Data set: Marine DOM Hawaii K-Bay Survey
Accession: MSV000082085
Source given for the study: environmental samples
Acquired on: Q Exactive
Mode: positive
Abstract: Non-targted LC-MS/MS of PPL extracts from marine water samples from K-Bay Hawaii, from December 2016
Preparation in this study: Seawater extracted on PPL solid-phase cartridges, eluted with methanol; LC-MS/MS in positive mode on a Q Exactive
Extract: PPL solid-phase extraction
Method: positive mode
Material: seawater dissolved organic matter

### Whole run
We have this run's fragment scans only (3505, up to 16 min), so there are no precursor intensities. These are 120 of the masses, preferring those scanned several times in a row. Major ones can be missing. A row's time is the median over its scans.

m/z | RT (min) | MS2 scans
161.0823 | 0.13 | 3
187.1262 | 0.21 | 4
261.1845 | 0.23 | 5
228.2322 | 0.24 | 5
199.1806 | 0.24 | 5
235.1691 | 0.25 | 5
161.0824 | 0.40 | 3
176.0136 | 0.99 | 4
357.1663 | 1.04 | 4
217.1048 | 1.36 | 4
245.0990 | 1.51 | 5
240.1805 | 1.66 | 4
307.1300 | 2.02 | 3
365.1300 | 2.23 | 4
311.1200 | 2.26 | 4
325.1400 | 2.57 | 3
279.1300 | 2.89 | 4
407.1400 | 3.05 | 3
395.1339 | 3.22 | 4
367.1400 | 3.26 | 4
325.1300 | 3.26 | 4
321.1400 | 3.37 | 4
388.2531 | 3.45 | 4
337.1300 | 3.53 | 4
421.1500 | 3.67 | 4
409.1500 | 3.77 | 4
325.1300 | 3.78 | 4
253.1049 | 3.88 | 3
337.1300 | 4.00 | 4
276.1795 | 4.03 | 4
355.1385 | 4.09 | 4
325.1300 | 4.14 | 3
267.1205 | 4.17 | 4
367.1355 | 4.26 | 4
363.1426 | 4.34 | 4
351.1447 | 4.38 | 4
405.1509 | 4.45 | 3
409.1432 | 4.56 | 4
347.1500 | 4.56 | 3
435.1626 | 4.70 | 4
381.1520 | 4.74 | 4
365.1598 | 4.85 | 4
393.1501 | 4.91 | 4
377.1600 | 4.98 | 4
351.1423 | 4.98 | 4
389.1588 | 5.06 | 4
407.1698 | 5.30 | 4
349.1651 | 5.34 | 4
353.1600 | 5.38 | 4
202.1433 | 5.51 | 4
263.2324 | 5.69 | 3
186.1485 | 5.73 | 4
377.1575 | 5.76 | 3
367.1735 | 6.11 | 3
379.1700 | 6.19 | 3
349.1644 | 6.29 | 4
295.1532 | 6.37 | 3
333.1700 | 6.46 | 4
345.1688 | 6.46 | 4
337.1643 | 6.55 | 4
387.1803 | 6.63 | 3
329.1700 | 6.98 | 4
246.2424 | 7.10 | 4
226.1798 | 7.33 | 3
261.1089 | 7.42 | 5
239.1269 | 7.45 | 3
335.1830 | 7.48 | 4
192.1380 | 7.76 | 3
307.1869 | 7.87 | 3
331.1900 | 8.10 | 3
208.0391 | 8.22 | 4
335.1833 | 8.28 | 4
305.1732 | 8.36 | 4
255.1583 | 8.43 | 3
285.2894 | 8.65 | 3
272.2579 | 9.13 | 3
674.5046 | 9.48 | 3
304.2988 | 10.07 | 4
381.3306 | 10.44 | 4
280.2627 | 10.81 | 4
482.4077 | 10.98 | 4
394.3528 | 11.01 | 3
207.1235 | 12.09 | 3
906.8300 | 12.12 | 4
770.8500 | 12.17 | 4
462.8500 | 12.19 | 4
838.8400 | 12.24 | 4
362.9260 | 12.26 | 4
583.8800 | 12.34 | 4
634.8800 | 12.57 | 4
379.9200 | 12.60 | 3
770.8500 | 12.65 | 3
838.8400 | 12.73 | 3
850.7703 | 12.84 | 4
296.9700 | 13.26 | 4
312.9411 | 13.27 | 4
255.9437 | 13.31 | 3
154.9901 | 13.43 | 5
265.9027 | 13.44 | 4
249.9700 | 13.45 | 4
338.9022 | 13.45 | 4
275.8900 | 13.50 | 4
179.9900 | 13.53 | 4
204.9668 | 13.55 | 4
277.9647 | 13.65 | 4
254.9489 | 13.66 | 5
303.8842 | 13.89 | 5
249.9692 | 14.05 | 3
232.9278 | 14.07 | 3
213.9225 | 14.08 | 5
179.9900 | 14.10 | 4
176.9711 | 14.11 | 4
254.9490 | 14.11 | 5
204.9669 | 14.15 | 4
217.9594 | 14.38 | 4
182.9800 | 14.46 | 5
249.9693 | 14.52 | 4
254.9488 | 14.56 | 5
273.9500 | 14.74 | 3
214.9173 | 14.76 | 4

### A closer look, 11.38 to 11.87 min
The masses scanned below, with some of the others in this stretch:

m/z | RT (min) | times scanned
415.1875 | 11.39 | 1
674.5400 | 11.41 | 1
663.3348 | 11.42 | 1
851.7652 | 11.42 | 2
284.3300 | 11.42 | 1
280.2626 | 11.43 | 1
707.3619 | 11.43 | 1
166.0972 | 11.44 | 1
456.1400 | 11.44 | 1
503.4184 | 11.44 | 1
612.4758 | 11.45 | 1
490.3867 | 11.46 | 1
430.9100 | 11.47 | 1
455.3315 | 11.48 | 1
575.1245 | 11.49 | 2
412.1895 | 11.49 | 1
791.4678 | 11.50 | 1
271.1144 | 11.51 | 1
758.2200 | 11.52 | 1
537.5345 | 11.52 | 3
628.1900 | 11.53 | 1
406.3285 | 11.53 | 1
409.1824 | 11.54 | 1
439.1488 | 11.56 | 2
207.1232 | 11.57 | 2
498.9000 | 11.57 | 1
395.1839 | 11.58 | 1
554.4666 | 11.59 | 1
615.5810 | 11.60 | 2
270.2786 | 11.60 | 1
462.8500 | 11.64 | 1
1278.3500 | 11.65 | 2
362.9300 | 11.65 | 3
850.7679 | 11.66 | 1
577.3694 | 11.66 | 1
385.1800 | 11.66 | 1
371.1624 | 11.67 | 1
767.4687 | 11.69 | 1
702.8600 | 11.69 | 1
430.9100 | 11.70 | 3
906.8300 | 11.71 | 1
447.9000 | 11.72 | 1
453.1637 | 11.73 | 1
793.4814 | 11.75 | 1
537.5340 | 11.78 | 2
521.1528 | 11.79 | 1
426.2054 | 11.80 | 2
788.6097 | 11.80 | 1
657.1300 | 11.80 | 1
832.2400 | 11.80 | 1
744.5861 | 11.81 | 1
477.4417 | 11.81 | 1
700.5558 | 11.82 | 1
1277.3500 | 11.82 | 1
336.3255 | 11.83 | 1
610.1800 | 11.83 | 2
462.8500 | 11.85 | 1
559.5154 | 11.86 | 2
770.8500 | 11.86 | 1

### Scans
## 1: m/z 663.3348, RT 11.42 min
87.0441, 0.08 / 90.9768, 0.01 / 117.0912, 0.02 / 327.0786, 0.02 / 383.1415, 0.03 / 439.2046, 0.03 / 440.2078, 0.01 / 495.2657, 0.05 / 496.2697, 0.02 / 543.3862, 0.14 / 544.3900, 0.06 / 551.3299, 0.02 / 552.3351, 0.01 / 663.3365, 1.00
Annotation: Tentative composition C31H47N6O10+. The call may need more than this one scan. Confidence 0.54.
Fragment ions: 87.0441: C4H7O2+ | 117.0912: C6H13O2+ | 383.1415: C12H23N4O10+ | 495.2657: C20H39N4O10+ | 551.3299: C29H47N2O8+ | 663.3365: C31H47N6O10+ precursor

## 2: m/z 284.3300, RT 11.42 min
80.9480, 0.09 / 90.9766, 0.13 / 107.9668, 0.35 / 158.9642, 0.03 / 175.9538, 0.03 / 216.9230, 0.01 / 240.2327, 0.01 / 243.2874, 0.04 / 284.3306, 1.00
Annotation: Likely inorganic or metal-containing ion. Confidence 0.80.

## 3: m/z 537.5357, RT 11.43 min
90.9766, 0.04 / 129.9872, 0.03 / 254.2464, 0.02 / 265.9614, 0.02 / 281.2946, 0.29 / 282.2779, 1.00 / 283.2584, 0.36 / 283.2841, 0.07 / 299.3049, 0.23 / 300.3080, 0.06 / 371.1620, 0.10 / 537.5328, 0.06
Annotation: [M+H]+ of C34H68N2O2; a weak lead is N-[2-(hexadecanoylamino)ethyl]hexadecanamide, CCCCCCCCCCCCCCCC(=O)NCCNC(=O)CCCCCCCCCCCCCCC or something close to it. Confidence 0.65. Likely class: Fatty Acyls.
Fragment ions: 281.2946: C18H37N2+ | 282.2779: C18H36NO+ | 299.3049: C18H39N2O+ | 537.5328: C34H69N2O2+ precursor

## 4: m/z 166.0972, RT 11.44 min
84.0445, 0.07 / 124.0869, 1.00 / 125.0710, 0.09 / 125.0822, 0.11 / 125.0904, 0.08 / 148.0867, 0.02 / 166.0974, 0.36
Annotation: C8H12N3O+; most likely C8H11N3O as [M+H]+. No structure assigned. Confidence 0.89.
Fragment ions: 84.0445: C4H6NO+ | 124.0869: C6H10N3+ | 125.0710: C6H9N2O+ | 166.0974: C8H12N3O+ precursor
Structure candidates for C8H11N3O [M+H]+, most likely first: N-(2,5-dimethylpyrimidin-4-yl)acetamide, CC(=O)Nc1nc(C)ncc1C (in silico) (0.09) | CC(=O)Nc1cnc(C)nc1C (in silico) (0.04) | CC(=O)Nc1nc(C)cnc1C (in silico) (0.04) | not listed (0.83)

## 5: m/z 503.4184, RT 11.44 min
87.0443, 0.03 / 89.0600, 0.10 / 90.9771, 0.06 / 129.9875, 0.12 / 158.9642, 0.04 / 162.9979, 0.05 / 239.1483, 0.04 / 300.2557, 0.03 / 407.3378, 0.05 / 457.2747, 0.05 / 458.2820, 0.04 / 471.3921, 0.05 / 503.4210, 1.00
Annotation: Precursor loses CH4O to 471.3921. Small ions: 89.0600 C4H9O2+, 87.0443 C4H7O2+. Possible markers: 89.0600 (polyethylene glycol unit).

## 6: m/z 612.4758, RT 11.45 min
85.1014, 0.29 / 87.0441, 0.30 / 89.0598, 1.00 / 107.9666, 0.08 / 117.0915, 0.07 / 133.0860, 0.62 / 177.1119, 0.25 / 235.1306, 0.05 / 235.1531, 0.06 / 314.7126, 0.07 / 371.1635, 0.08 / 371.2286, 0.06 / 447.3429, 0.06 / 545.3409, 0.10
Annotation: Small ions: 89.0598 C4H9O2+, 87.0441 C4H7O2+, 85.1014 C6H13+. Possible markers: 89.0598 (polyethylene glycol unit).

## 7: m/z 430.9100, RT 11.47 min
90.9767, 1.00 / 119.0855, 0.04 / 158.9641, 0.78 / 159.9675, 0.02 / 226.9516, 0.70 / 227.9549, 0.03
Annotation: Likely salt cluster ion. Confidence 0.80.

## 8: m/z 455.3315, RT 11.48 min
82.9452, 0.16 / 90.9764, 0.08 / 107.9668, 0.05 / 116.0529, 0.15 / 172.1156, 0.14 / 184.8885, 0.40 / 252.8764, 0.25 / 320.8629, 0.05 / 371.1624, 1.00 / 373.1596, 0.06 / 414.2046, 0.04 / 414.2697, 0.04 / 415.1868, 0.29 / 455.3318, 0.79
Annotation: Tentative composition C24H48NaO6+. Another ion of the same compound would help confirm this. Some main peaks are unassigned, so the spectrum may be mixed.

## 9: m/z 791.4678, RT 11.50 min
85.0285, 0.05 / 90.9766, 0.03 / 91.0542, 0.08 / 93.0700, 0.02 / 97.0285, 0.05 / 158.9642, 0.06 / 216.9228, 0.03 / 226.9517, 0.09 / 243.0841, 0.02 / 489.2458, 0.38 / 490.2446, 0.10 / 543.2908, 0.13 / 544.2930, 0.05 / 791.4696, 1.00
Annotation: Small ions: 93.0700 C7H9+, 91.0542 C7H7+, 85.0285 C4H5O2+. Possible markers: 91.0542 (benzyl or tropylium).

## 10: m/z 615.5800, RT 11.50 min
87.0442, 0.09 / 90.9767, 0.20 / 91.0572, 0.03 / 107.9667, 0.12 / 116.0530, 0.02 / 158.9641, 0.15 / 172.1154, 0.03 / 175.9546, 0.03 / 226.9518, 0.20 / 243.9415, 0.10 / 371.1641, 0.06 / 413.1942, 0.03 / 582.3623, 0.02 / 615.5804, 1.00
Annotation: Likely inorganic or metal-containing ion. Confidence 0.80.

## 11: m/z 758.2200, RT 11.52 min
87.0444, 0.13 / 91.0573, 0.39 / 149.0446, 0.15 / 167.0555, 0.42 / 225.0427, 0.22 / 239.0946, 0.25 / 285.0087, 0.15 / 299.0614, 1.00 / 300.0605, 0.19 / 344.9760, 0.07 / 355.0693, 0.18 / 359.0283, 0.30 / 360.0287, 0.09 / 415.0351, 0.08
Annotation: Likely siloxane background ion. Confidence 0.95.

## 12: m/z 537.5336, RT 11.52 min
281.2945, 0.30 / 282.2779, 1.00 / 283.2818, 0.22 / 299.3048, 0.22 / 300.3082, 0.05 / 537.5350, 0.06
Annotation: [M+H]+ of C34H68N2O2; a weak lead is N-[2-(hexadecanoylamino)ethyl]hexadecanamide, CCCCCCCCCCCCCCCC(=O)NCCNC(=O)CCCCCCCCCCCCCCC or something close to it. Confidence 0.68.
Fragment ions: 281.2945: C18H37N2+ | 282.2779: C18H36NO+ | 299.3048: C18H39N2O+ | 537.5350: C34H69N2O2+ precursor

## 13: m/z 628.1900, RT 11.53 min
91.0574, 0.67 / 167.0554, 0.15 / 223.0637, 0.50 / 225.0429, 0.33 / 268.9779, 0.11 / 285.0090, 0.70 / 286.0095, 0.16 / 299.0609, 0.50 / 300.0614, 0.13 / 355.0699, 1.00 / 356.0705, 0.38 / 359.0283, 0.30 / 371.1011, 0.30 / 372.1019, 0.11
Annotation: Likely siloxane background ion. Confidence 0.95.

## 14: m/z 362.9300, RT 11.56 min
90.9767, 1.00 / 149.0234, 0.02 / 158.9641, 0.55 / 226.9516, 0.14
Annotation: Likely salt cluster ion. Confidence 0.97.

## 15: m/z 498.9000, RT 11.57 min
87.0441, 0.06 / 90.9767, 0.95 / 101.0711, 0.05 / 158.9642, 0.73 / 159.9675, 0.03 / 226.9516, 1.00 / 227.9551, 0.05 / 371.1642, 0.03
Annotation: Likely salt cluster ion. Confidence 0.96.

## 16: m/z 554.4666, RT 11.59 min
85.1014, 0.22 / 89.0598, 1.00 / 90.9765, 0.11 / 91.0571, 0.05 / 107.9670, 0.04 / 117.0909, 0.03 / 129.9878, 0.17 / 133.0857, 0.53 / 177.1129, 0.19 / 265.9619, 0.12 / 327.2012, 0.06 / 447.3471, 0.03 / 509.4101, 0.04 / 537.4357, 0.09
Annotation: C29H64NO8+; most likely C29H60O8 as [M+NH4]+. No structure assigned. This scan alone may not settle the call. Confidence 0.79.
Fragment ions: 85.1014: C6H13+ | 327.2012: C14H31O8+ | 537.4357: C29H61O8+
Structure candidates for C29H60O8 [M+NH4]+, most likely first: CCCCCCCCCCCCCCCOCCOCCOCCOCCOCCOCCOCCO (0.31) | not listed (0.69)

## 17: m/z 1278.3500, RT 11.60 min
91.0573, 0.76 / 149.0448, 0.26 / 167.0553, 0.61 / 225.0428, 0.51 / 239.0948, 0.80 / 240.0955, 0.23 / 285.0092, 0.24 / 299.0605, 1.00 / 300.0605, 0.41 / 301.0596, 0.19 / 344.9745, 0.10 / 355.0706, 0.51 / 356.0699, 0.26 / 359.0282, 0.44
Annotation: Likely siloxane background ion. Confidence 0.95.

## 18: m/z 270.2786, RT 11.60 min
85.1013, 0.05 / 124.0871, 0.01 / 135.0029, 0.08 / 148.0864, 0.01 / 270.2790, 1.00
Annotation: The ion is C17H36NO+. This scan alone may not settle the call.

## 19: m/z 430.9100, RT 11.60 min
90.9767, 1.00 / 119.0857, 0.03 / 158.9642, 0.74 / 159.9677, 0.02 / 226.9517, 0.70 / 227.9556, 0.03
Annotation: Likely salt cluster ion. Confidence 0.80.

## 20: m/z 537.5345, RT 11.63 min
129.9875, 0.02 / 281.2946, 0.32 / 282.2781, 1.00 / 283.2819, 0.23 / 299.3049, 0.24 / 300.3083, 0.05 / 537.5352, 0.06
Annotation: [M+H]+ of C34H68N2O2; a weak lead is N-[2-(hexadecanoylamino)ethyl]hexadecanamide, CCCCCCCCCCCCCCCC(=O)NCCNC(=O)CCCCCCCCCCCCCCC or something close to it. Confidence 0.68.
Fragment ions: 281.2946: C18H37N2+ | 282.2781: C18H36NO+ | 299.3049: C18H39N2O+ | 537.5352: C34H69N2O2+ precursor

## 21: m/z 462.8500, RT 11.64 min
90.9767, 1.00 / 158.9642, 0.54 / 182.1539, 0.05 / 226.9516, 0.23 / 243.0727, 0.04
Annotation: Likely salt cluster ion: C4H8O10Cl2Na6K+. Confidence 0.87.

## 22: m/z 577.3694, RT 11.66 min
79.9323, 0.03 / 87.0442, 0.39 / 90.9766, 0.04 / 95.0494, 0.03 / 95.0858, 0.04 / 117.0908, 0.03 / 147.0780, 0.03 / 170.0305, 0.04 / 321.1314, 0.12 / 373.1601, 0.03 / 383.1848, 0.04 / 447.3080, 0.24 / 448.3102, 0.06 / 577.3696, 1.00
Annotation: Tentative composition C31H54NaO8+.
Fragment ions: 87.0442: C4H7O2+ | 95.0494: C6H7O+ | 95.0858: C7H11+ | 117.0908: C6H13O2+ | 147.0780: C8H12NaO+ | 321.1314: C15H22NaO6+ | 577.3696: C31H54NaO8+ precursor

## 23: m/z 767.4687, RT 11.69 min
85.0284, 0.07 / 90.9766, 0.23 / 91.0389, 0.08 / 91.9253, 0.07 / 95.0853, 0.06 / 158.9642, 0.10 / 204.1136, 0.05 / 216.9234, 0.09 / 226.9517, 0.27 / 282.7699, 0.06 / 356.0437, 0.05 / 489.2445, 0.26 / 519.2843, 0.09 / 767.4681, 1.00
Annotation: Tentative composition C40H67N2O12+.

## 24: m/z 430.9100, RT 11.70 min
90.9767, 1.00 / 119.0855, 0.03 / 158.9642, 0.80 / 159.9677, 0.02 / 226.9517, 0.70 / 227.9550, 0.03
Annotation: Likely salt cluster ion. Confidence 0.80.

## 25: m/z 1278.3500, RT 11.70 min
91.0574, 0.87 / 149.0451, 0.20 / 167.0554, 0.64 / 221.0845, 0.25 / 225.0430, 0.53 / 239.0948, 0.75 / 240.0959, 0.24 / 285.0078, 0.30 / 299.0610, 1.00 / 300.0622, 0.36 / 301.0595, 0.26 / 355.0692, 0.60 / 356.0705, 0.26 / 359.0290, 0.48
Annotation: Likely siloxane background ion. Confidence 0.95.

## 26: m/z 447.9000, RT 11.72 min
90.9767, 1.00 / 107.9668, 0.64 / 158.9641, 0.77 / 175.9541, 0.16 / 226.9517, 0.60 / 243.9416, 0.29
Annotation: Likely inorganic or metal-containing ion. Confidence 0.80.

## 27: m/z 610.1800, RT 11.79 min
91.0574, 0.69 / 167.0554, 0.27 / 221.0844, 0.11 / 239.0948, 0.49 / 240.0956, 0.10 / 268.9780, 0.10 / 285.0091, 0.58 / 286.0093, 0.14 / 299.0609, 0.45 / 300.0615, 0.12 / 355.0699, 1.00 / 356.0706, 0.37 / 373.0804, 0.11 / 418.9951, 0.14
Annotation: Likely siloxane background ion. Confidence 0.95.

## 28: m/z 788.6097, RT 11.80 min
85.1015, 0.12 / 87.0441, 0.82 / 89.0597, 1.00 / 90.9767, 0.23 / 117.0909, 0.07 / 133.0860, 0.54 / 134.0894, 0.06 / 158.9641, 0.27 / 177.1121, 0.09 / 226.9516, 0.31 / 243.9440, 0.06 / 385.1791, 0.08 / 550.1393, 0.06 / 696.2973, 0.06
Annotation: C40H86NO13+; most likely C40H82O13 as [M+NH4]+. No structure assigned. Confidence 0.78.
Fragment ions: 85.1015: C6H13+ | 87.0441: C4H7O2+ | 89.0597: C4H9O2+ | 117.0909: C6H13O2+ | 133.0860: C6H13O3+ | 177.1121: C8H17O4+
Structure candidates for C40H82O13 [M+NH4]+, most likely first: CCCCCCCCCCCCCCCCOCCOCCOCCOCCOCCOCCOCCOCCOCCOCCOCCOCCO (0.45) | CCCCCCCCC(CCCCCC)COCCOCCOCCOCCOCCOCCOCCOCCOCCOCCOCCOCCO (0.04) | CCCCCCCCCCCCC(CC)COCCOCCOCCOCCOCCOCCOCCOCCOCCOCCOCCOCCO (0.03) | not listed (0.48)

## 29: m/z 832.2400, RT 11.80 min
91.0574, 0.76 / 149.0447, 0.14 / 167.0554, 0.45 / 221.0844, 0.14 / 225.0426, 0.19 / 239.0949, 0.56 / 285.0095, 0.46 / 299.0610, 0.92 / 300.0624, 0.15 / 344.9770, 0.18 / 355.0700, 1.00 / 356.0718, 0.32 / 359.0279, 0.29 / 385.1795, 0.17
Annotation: Likely siloxane background ion. Confidence 0.95.

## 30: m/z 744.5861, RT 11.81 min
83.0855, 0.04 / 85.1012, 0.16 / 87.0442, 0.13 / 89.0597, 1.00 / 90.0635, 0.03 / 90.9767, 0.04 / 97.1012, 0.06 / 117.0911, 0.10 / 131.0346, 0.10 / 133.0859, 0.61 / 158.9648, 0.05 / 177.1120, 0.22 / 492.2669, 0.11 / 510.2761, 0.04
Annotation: [M+NH4]+ of C38H78O12; a weak lead is CCCCCCCCCCCCCCCCOCCOCCOCCOCCOCCOCCOCCOCCOCCOCCOCCO or something close to it. Confidence 0.61.
Fragment ions: 83.0855: C6H11+ | 85.1012: C6H13+ | 87.0442: C4H7O2+ | 89.0597: C4H9O2+ | 97.1012: C7H13+ | 117.0911: C6H13O2+ | 131.0346: C5H7O4+ | 133.0859: C6H13O3+ | 177.1120: C8H17O4+

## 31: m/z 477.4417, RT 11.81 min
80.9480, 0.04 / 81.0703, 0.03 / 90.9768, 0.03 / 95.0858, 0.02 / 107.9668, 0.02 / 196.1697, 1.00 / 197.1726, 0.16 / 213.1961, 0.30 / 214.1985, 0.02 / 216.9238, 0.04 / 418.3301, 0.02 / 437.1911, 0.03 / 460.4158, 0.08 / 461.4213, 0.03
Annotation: Tentative composition C30H57N2O2+. Confidence 0.84.
Fragment ions: 196.1697: C12H22NO+ | 213.1961: C12H25N2O+ | 460.4158: C30H54NO2+

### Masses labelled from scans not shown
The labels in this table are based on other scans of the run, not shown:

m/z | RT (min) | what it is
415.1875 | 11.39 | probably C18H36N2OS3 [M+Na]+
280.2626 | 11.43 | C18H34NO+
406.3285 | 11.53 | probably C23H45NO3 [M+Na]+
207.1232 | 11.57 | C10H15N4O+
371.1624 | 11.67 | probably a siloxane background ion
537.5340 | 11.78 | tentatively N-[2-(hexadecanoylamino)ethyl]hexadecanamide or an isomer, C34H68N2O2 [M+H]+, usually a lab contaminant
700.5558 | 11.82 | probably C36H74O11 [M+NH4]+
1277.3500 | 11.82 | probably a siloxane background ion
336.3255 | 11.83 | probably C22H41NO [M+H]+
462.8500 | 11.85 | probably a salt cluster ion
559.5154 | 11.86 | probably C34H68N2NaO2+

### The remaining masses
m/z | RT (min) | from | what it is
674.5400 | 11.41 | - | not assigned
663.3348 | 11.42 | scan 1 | tentatively C31H47N6O10+
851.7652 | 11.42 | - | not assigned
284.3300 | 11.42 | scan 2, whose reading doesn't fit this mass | not assigned
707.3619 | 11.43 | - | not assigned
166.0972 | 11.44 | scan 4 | probably C8H11N3O [M+H]+
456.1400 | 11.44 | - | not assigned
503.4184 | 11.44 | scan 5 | not assigned
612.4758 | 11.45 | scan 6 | not assigned
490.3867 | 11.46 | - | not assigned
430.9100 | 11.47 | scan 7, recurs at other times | probably a salt cluster ion (perhaps background, or a peak's tail)
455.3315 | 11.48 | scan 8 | tentatively C24H48NaO6+ (the spectrum may be mixed)
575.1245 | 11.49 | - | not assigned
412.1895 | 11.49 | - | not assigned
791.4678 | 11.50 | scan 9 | not assigned
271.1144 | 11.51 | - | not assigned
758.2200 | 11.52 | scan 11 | probably a siloxane background ion
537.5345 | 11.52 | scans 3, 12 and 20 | tentatively N-[2-(hexadecanoylamino)ethyl]hexadecanamide or an isomer, C34H68N2O2 [M+H]+, usually a lab contaminant
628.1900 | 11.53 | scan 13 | probably a siloxane background ion
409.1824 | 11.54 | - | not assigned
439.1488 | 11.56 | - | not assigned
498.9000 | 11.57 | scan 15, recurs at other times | probably a salt cluster ion (perhaps background, or a peak's tail)
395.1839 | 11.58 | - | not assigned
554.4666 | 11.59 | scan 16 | probably C29H60O8 [M+NH4]+
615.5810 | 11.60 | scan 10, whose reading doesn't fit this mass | not assigned
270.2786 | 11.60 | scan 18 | probably C17H36NO+
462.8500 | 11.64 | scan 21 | probably a salt cluster ion
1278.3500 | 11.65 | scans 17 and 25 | probably a siloxane background ion
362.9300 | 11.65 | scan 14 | probably a salt cluster ion
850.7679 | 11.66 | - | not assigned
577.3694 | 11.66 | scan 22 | tentatively C31H54NaO8+
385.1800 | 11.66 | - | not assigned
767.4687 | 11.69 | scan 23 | tentatively C40H67N2O12+
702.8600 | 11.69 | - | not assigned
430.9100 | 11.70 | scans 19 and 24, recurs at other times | probably a salt cluster ion (perhaps background, or a peak's tail)
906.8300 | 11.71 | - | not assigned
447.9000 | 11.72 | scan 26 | probably an inorganic or metal-containing ion
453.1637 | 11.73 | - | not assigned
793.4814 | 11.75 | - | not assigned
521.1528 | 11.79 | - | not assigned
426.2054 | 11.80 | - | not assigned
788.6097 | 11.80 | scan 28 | probably C40H82O13 [M+NH4]+
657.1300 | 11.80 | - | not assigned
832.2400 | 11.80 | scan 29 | probably a siloxane background ion
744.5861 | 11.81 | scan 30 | tentatively CCCCCCCCCCCCCCCCOCCOCCOCCOCCOCCOCCOCCOCCOCCOCCOCCO or an isomer, C38H78O12 [M+NH4]+, usually a lab contaminant
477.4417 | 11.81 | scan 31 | tentatively C30H57N2O2+
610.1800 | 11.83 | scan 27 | probably a siloxane background ion
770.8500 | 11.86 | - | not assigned